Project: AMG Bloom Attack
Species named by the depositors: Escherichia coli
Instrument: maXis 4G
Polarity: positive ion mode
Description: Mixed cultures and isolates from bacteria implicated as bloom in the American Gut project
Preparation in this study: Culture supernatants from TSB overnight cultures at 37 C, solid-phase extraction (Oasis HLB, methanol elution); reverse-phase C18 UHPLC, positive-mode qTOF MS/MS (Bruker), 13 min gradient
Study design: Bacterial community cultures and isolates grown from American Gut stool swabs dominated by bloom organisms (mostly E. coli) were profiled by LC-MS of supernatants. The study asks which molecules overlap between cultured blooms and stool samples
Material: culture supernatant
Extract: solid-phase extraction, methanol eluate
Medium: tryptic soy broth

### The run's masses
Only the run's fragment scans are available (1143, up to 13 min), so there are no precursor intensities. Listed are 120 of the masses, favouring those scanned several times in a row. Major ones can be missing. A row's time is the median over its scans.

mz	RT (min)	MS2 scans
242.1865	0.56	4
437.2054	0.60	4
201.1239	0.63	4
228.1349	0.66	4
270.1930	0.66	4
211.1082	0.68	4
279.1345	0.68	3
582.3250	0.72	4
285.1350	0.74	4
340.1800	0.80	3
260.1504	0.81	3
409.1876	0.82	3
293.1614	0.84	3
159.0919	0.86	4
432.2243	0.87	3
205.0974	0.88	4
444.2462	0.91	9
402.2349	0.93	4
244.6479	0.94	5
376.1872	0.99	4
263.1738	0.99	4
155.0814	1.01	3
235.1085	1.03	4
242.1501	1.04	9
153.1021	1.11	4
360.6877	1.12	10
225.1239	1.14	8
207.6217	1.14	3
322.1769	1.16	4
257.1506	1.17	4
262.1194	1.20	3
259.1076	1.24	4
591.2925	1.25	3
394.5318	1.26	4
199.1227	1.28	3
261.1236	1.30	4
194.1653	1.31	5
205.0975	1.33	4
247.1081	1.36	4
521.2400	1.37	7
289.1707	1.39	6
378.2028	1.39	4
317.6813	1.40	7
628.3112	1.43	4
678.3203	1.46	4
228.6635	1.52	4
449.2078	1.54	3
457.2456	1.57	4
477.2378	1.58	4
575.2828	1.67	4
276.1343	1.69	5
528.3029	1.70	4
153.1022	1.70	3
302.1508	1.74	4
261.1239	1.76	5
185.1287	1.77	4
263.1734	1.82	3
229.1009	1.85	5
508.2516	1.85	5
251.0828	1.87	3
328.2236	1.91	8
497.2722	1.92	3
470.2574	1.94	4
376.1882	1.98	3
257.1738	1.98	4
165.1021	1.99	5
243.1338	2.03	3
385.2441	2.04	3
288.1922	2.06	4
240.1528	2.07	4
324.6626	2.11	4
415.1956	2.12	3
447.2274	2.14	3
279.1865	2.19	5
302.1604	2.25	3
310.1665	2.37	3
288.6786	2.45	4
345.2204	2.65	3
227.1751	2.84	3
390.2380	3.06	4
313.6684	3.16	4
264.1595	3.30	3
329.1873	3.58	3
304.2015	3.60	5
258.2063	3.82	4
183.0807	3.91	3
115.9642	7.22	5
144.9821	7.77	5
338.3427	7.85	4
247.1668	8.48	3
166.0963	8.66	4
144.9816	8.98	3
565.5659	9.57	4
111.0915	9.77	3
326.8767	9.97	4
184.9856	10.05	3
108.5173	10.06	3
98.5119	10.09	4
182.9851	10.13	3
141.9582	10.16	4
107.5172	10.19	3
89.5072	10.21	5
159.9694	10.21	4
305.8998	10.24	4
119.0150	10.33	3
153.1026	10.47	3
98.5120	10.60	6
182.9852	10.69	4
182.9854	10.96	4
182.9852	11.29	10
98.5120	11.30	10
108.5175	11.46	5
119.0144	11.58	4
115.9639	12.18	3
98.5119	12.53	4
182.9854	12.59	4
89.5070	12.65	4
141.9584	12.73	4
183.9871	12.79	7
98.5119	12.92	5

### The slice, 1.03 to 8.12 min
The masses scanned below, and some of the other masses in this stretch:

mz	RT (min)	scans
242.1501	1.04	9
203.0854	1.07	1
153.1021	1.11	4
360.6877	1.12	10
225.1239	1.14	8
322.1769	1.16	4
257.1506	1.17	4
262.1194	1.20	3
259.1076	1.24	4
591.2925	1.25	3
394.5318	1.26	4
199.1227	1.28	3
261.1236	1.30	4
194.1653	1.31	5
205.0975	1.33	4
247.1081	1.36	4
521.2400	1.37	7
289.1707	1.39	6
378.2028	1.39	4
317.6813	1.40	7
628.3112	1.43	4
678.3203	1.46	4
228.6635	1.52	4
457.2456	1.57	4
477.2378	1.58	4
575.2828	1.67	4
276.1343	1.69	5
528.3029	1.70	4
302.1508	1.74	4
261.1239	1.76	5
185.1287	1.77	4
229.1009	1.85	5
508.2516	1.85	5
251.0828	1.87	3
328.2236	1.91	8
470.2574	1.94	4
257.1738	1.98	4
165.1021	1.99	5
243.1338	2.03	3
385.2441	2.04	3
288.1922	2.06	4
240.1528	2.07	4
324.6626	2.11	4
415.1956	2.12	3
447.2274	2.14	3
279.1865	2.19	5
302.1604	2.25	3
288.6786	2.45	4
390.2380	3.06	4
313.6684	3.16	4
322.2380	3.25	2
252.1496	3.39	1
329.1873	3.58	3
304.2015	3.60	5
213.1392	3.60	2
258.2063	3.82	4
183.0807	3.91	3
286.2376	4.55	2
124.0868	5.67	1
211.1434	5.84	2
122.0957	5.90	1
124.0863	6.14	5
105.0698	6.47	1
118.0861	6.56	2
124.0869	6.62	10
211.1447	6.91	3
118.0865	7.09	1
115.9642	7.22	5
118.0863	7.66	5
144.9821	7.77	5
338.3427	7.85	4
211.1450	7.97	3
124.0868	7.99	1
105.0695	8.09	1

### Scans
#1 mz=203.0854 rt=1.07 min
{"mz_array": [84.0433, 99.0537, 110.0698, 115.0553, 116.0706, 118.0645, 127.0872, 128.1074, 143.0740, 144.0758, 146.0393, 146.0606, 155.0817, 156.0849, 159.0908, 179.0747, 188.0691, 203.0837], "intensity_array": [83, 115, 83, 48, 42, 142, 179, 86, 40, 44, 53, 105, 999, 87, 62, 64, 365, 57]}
C8H15N2O2S+; most likely C8H14N2O2S as [M+H]+. No structure assigned. Confidence 0.96.
Assigned peaks:
- 84.0433: C4H6NO+
- 99.0537: C4H7N2O+
- 116.0706: C5H10NO2+ loss of C3H5NS
- 118.0645: C8H8N+
- 127.0872: C6H11N2O+ loss of C2H4OS
- 128.1074: C7H14NO+ loss of CHNOS
- 155.0817: C7H11N2O2+ loss of CH4S
- 203.0837: C8H15N2O2S+ (precursor)

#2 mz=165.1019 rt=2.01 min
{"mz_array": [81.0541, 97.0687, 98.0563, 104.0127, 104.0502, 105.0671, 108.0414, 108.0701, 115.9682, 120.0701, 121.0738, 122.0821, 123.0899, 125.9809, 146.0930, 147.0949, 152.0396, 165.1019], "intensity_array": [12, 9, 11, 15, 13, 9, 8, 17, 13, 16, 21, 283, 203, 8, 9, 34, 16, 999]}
C9H13N2O+; most likely C9H12N2O as [M+H]+. No structure assigned. Confidence 0.88. Class: Diazines. This scan alone may not settle the call.
Assigned peaks:
- 104.0502: C7H6N+ loss of C2H7NO
- 123.0899: C7H11N2+ loss of C2H2O
- 165.1019: C9H13N2O+ (precursor)

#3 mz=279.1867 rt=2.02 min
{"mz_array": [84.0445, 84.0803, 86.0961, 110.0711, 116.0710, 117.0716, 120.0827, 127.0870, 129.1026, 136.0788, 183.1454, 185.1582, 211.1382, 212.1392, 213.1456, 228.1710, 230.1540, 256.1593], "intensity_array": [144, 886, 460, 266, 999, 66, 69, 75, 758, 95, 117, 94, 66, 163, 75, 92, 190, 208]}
By mass alone: 116.0710 C5H10NO2+, 86.0961 C5H12N+, 84.0803 C5H10N+.

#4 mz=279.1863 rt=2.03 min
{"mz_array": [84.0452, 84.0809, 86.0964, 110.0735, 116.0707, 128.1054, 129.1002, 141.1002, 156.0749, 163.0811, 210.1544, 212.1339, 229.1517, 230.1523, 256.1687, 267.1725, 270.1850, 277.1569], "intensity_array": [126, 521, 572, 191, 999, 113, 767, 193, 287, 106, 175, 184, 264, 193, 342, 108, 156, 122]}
By mass alone: 116.0707 C5H10NO2+, 86.0964 C5H12N+, 84.0809 C5H10N+.

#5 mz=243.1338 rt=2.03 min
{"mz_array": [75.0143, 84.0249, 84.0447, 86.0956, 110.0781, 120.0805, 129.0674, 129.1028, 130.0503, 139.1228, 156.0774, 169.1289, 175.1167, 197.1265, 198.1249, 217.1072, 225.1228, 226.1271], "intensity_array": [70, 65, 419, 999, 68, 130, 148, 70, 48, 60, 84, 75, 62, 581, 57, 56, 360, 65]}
C11H19N2O4+; most likely C11H18N2O4 as [M+H]+. No structure assigned. Confidence 0.80.
Possible structures for C11H18N2O4 [M+H]+ (probability):
- 0.07 3-(5-butan-2-yl-3,6-dioxopiperazin-2-yl)propanoic acid, CCC(C)C1NC(=O)C(CCC(=O)O)NC1=O
- 0.06 PyroglutamylIsoleucine, CCC(C)C(NC(=O)C1CCC(=O)N1)C(=O)O
- 0.05 Pyroglutamylleucine, CC(C)CC(NC(=O)C1CCC(=O)N1)C(=O)O
- 0.82 none of these
Assigned peaks:
- 84.0447: C4H6NO+
- 86.0956: C5H12N+
- 120.0805: C8H10N+
- 129.1028: C6H13N2O+
- 130.0503: C5H8NO3+
- 139.1228: C8H15N2+
- 197.1265: C10H17N2O2+ loss of CH2O2
- 225.1228: C11H17N2O3+ loss of H2O

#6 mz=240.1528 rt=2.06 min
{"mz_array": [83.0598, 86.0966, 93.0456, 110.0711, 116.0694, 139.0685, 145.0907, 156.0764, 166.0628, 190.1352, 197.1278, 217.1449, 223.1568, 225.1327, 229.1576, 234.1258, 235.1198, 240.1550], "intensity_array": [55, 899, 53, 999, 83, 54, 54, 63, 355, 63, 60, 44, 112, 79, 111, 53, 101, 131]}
By mass alone: 86.0966 C5H12N+.

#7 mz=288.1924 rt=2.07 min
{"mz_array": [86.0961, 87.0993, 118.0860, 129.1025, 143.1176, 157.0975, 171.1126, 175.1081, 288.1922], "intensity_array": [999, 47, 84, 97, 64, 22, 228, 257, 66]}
Tentatively Ile-Gly-Val, CCC(C)C(N)C(=O)NCC(=O)NC(C(=O)O)C(C)C or a related isomer (C13H25N3O4, [M+H]+). Confidence 0.56.
Assigned peaks:
- 86.0961: C5H12N+
- 118.0860: C5H12NO2+
- 129.1025: C6H13N2O+
- 143.1176: C7H15N2O+
- 171.1126: C8H15N2O2+
- 175.1081: C7H15N2O3+
- 288.1922: C13H26N3O4+ (precursor)

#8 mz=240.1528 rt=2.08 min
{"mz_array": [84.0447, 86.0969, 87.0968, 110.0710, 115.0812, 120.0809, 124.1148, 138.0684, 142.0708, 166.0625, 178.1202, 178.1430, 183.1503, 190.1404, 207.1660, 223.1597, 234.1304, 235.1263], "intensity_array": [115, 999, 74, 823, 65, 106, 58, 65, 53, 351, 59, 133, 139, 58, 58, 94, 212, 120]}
By mass alone: 120.0809 C8H10N+, 86.0969 C5H12N+.

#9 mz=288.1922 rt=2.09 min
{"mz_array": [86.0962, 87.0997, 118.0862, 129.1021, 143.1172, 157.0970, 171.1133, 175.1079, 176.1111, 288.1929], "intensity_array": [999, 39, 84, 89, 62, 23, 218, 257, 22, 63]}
Tentatively Ile-Gly-Val, CCC(C)C(N)C(=O)NCC(=O)NC(C(=O)O)C(C)C or a related isomer (C13H25N3O4, [M+H]+). Confidence 0.56.
Assigned peaks:
- 86.0962: C5H12N+
- 118.0862: C5H12NO2+
- 129.1021: C6H13N2O+
- 143.1172: C7H15N2O+
- 171.1133: C8H15N2O2+
- 175.1079: C7H15N2O3+
- 288.1929: C13H26N3O4+ (precursor)

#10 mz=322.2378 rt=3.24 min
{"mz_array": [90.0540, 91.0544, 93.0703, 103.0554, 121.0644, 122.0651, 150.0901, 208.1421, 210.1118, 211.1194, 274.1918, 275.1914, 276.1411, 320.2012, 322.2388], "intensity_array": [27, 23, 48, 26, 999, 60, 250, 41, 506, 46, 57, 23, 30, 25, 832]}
C19H32NO3+; most likely C19H31NO3 as [M+H]+. No structure assigned. Confidence 0.93.
Assigned peaks:
- 93.0703: C7H9+
- 121.0644: C8H9O+
- 150.0901: C9H12NO+
- 210.1118: C11H16NO3+
- 322.2388: C19H32NO3+ (precursor)

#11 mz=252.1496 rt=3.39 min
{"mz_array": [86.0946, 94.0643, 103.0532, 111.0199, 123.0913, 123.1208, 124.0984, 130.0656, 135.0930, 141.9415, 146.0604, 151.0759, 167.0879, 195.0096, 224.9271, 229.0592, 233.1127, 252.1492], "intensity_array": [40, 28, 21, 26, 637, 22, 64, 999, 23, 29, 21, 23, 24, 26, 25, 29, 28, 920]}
C16H18N3+; most likely C16H17N3 as [M+H]+. No structure assigned. Confidence 0.97. Class: Indoles and derivatives.
Assigned peaks:
- 123.0913: C7H11N2+
- 130.0656: C9H8N+
- 252.1492: C16H18N3+ (precursor)

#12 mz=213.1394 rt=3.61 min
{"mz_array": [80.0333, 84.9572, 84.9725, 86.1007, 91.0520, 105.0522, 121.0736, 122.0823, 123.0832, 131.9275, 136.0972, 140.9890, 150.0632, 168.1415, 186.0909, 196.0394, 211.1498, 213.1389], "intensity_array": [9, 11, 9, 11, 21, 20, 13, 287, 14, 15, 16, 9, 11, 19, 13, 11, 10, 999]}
C14H17N2+; most likely C14H16N2 as [M+H]+. No structure assigned. Confidence 0.91.

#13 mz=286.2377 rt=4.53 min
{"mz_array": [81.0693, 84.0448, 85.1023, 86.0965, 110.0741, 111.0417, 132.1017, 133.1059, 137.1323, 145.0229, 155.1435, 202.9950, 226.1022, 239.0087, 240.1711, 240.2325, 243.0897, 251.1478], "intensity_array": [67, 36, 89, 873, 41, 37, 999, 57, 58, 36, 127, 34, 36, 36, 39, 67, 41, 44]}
C16H32NO3+; most likely C16H31NO3 as [M+H]+. No structure assigned. Confidence 0.94.
Assigned peaks:
- 81.0693: C6H9+
- 85.1023: C6H13+
- 86.0965: C5H12N+
- 132.1017: C6H14NO2+
- 137.1323: C10H17+
- 155.1435: C10H19O+
- 240.2325: C15H30NO+ loss of CH2O2

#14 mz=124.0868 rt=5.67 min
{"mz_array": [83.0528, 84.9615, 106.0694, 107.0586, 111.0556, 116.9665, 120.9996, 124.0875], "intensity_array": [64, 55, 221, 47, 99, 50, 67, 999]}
Ion formula C6H10N3+; adduct and structure open. This scan alone may not settle the call.

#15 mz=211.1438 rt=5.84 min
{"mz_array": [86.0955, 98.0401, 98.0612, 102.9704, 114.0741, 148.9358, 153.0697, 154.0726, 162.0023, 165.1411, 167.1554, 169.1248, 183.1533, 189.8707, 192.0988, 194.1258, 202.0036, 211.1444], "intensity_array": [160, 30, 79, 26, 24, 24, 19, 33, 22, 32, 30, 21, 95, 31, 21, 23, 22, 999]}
Ion formula C11H19N2O2+; adduct and structure open.

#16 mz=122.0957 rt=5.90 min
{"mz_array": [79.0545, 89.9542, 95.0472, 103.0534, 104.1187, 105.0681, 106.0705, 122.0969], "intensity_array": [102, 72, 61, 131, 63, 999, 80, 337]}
Ion formula C8H12N+; adduct and structure open. This scan alone may not settle the call. Confidence 0.96.
Assigned peaks:
- 79.0545: C6H7+ loss of C2H5N
- 105.0681: C8H9+ loss of NH3
- 122.0969: C8H12N+ (precursor)

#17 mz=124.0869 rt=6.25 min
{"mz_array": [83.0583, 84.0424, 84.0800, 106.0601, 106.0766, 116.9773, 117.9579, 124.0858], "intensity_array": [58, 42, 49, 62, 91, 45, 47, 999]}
Best ion formula, uncertain: C6H10N3+.

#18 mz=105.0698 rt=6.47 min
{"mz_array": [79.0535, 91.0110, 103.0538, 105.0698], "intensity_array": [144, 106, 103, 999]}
Best ion formula, uncertain: C8H9+.

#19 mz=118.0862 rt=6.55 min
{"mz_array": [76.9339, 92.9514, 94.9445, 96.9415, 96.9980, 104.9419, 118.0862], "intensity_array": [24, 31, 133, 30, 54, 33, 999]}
Best ion formula, uncertain: C5H12NO2+. This scan alone may not settle the call.

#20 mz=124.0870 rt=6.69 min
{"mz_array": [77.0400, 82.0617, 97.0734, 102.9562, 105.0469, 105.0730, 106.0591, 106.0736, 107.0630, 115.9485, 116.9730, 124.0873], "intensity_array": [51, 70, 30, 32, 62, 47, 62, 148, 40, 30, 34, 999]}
Best ion formula, uncertain: C6H10N3+.

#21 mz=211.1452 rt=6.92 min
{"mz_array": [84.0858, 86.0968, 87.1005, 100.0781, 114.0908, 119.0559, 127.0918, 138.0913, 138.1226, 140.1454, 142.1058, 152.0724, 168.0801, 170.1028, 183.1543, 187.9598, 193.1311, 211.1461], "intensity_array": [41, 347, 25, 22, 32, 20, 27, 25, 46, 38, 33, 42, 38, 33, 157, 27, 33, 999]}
C11H19N2O2+; most likely C11H18N2O2 as [M+H]+. No structure assigned.

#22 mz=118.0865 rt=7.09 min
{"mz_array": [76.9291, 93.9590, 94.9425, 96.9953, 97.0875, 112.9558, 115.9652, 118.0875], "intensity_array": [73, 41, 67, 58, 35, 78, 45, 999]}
Best ion formula, uncertain: C5H12NO2+. This scan alone may not settle the call.

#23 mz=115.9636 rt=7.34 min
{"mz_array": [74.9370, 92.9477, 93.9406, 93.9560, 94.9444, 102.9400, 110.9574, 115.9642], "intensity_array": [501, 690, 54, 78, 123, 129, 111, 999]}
Likely inorganic or metal-containing ion. Confidence 0.80.

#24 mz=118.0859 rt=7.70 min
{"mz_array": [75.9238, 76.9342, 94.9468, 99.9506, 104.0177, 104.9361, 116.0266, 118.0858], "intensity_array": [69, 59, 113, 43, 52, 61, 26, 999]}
Ion formula C5H12NO2+; adduct and structure open. This scan alone may not settle the call.

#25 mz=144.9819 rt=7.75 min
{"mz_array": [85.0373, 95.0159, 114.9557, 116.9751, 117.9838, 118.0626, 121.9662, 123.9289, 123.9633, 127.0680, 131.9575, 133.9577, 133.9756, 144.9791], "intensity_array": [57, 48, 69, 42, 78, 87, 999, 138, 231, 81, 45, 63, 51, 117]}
Likely inorganic or metal-containing ion. Confidence 0.80.

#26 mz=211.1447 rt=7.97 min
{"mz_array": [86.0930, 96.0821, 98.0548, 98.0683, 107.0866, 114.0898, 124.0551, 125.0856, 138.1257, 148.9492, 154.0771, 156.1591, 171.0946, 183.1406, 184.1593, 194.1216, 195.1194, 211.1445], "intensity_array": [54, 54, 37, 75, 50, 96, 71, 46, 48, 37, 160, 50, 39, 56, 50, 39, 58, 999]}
Ion formula C11H19N2O2+; adduct and structure open. This scan alone may not settle the call.

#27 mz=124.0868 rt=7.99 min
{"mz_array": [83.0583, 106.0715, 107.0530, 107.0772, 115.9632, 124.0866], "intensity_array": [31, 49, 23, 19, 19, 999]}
Best ion formula, uncertain: C6H10N3+.

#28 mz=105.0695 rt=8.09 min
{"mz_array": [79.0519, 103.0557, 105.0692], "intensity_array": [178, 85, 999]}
Ion formula C8H9+; adduct and structure open. This scan alone may not settle the call.

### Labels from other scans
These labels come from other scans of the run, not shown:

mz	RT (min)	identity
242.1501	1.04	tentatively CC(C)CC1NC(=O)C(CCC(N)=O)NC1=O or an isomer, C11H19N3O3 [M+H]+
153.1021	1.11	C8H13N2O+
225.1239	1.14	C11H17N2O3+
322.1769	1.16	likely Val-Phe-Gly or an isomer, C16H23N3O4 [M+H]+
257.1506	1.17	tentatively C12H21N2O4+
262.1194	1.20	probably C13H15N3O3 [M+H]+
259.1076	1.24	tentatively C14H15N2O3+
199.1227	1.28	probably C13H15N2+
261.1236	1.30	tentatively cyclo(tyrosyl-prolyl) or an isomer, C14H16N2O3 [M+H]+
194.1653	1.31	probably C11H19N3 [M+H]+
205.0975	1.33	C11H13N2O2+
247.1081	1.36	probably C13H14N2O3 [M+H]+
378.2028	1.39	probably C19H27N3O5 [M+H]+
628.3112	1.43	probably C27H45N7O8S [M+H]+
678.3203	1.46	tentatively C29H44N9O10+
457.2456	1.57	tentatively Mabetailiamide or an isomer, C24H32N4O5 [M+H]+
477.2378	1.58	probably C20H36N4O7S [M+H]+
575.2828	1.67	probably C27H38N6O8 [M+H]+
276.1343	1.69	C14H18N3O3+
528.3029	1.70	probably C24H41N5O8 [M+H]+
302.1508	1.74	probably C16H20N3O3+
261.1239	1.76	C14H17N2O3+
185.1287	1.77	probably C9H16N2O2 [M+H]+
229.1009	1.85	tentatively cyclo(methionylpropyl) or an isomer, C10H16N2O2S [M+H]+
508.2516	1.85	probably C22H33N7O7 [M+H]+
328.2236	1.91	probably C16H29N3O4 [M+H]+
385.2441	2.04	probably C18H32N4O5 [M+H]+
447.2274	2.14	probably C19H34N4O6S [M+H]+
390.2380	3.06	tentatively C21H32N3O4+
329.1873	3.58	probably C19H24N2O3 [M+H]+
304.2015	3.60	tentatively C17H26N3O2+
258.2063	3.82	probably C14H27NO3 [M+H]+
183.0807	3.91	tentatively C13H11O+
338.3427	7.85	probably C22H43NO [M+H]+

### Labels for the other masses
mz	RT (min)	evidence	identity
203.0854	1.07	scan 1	probably C8H14N2O2S [M+H]+
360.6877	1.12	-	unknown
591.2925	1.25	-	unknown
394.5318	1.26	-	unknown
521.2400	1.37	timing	probably [2M+H]+ of the molecule that gives 261.1236 (tentatively cyclo(tyrosyl-prolyl) or an isomer)
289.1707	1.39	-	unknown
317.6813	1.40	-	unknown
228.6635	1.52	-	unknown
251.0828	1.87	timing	probably [M+Na]+ of the molecule that gives 229.1009 (tentatively cyclo(methionylpropyl) or an isomer)
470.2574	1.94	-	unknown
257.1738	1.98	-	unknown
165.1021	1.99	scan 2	probably C9H12N2O [M+H]+
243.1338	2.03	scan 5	probably C11H18N2O4 [M+H]+
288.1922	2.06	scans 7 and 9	tentatively Ile-Gly-Val or an isomer, C13H25N3O4 [M+H]+
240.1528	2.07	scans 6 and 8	unknown
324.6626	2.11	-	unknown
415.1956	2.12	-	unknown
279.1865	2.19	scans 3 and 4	unknown
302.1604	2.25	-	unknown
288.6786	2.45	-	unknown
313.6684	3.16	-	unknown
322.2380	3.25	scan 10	probably C19H31NO3 [M+H]+
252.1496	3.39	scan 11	probably C16H17N3 [M+H]+
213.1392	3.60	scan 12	probably C14H16N2 [M+H]+
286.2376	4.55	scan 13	probably C16H31NO3 [M+H]+
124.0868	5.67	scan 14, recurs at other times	probably C6H10N3+ (perhaps background, or a peak's tail)
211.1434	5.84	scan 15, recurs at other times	probably C11H19N2O2+ (perhaps background, or a peak's tail)
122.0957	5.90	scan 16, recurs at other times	probably C8H12N+ (perhaps background, or a peak's tail)
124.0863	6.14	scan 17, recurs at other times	tentatively C6H10N3+ (perhaps background, or a peak's tail)
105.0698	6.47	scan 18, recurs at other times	tentatively C8H9+ (perhaps background, or a peak's tail)
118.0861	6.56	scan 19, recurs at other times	tentatively C5H12NO2+ (perhaps background, or a peak's tail)
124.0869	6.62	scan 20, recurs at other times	tentatively C6H10N3+ (perhaps background, or a peak's tail)
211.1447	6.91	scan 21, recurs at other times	probably C11H18N2O2 [M+H]+ (perhaps background, or a peak's tail)
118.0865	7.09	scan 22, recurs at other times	tentatively C5H12NO2+ (perhaps background, or a peak's tail)
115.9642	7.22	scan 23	probably an inorganic or metal-containing ion
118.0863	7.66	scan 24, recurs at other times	probably C5H12NO2+ (perhaps background, or a peak's tail)
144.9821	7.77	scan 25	probably an inorganic or metal-containing ion
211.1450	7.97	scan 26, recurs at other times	probably C11H19N2O2+ (perhaps background, or a peak's tail)
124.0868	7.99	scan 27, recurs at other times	tentatively C6H10N3+ (perhaps background, or a peak's tail)
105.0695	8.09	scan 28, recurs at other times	probably C8H9+ (perhaps background, or a peak's tail)

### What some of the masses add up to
- At 1.30 min, 2 masses probably come from one molecule, tentatively cyclo(tyrosyl-prolyl) or an isomer (C14H16N2O3): 261.1236 [M+H]+ and 521.2400 [2M+H]+.
- At 1.85 min, 2 masses probably come from one molecule, tentatively cyclo(methionylpropyl) or an isomer (C10H16N2O2S): 229.1009 [M+H]+ and 251.0828 [M+Na]+.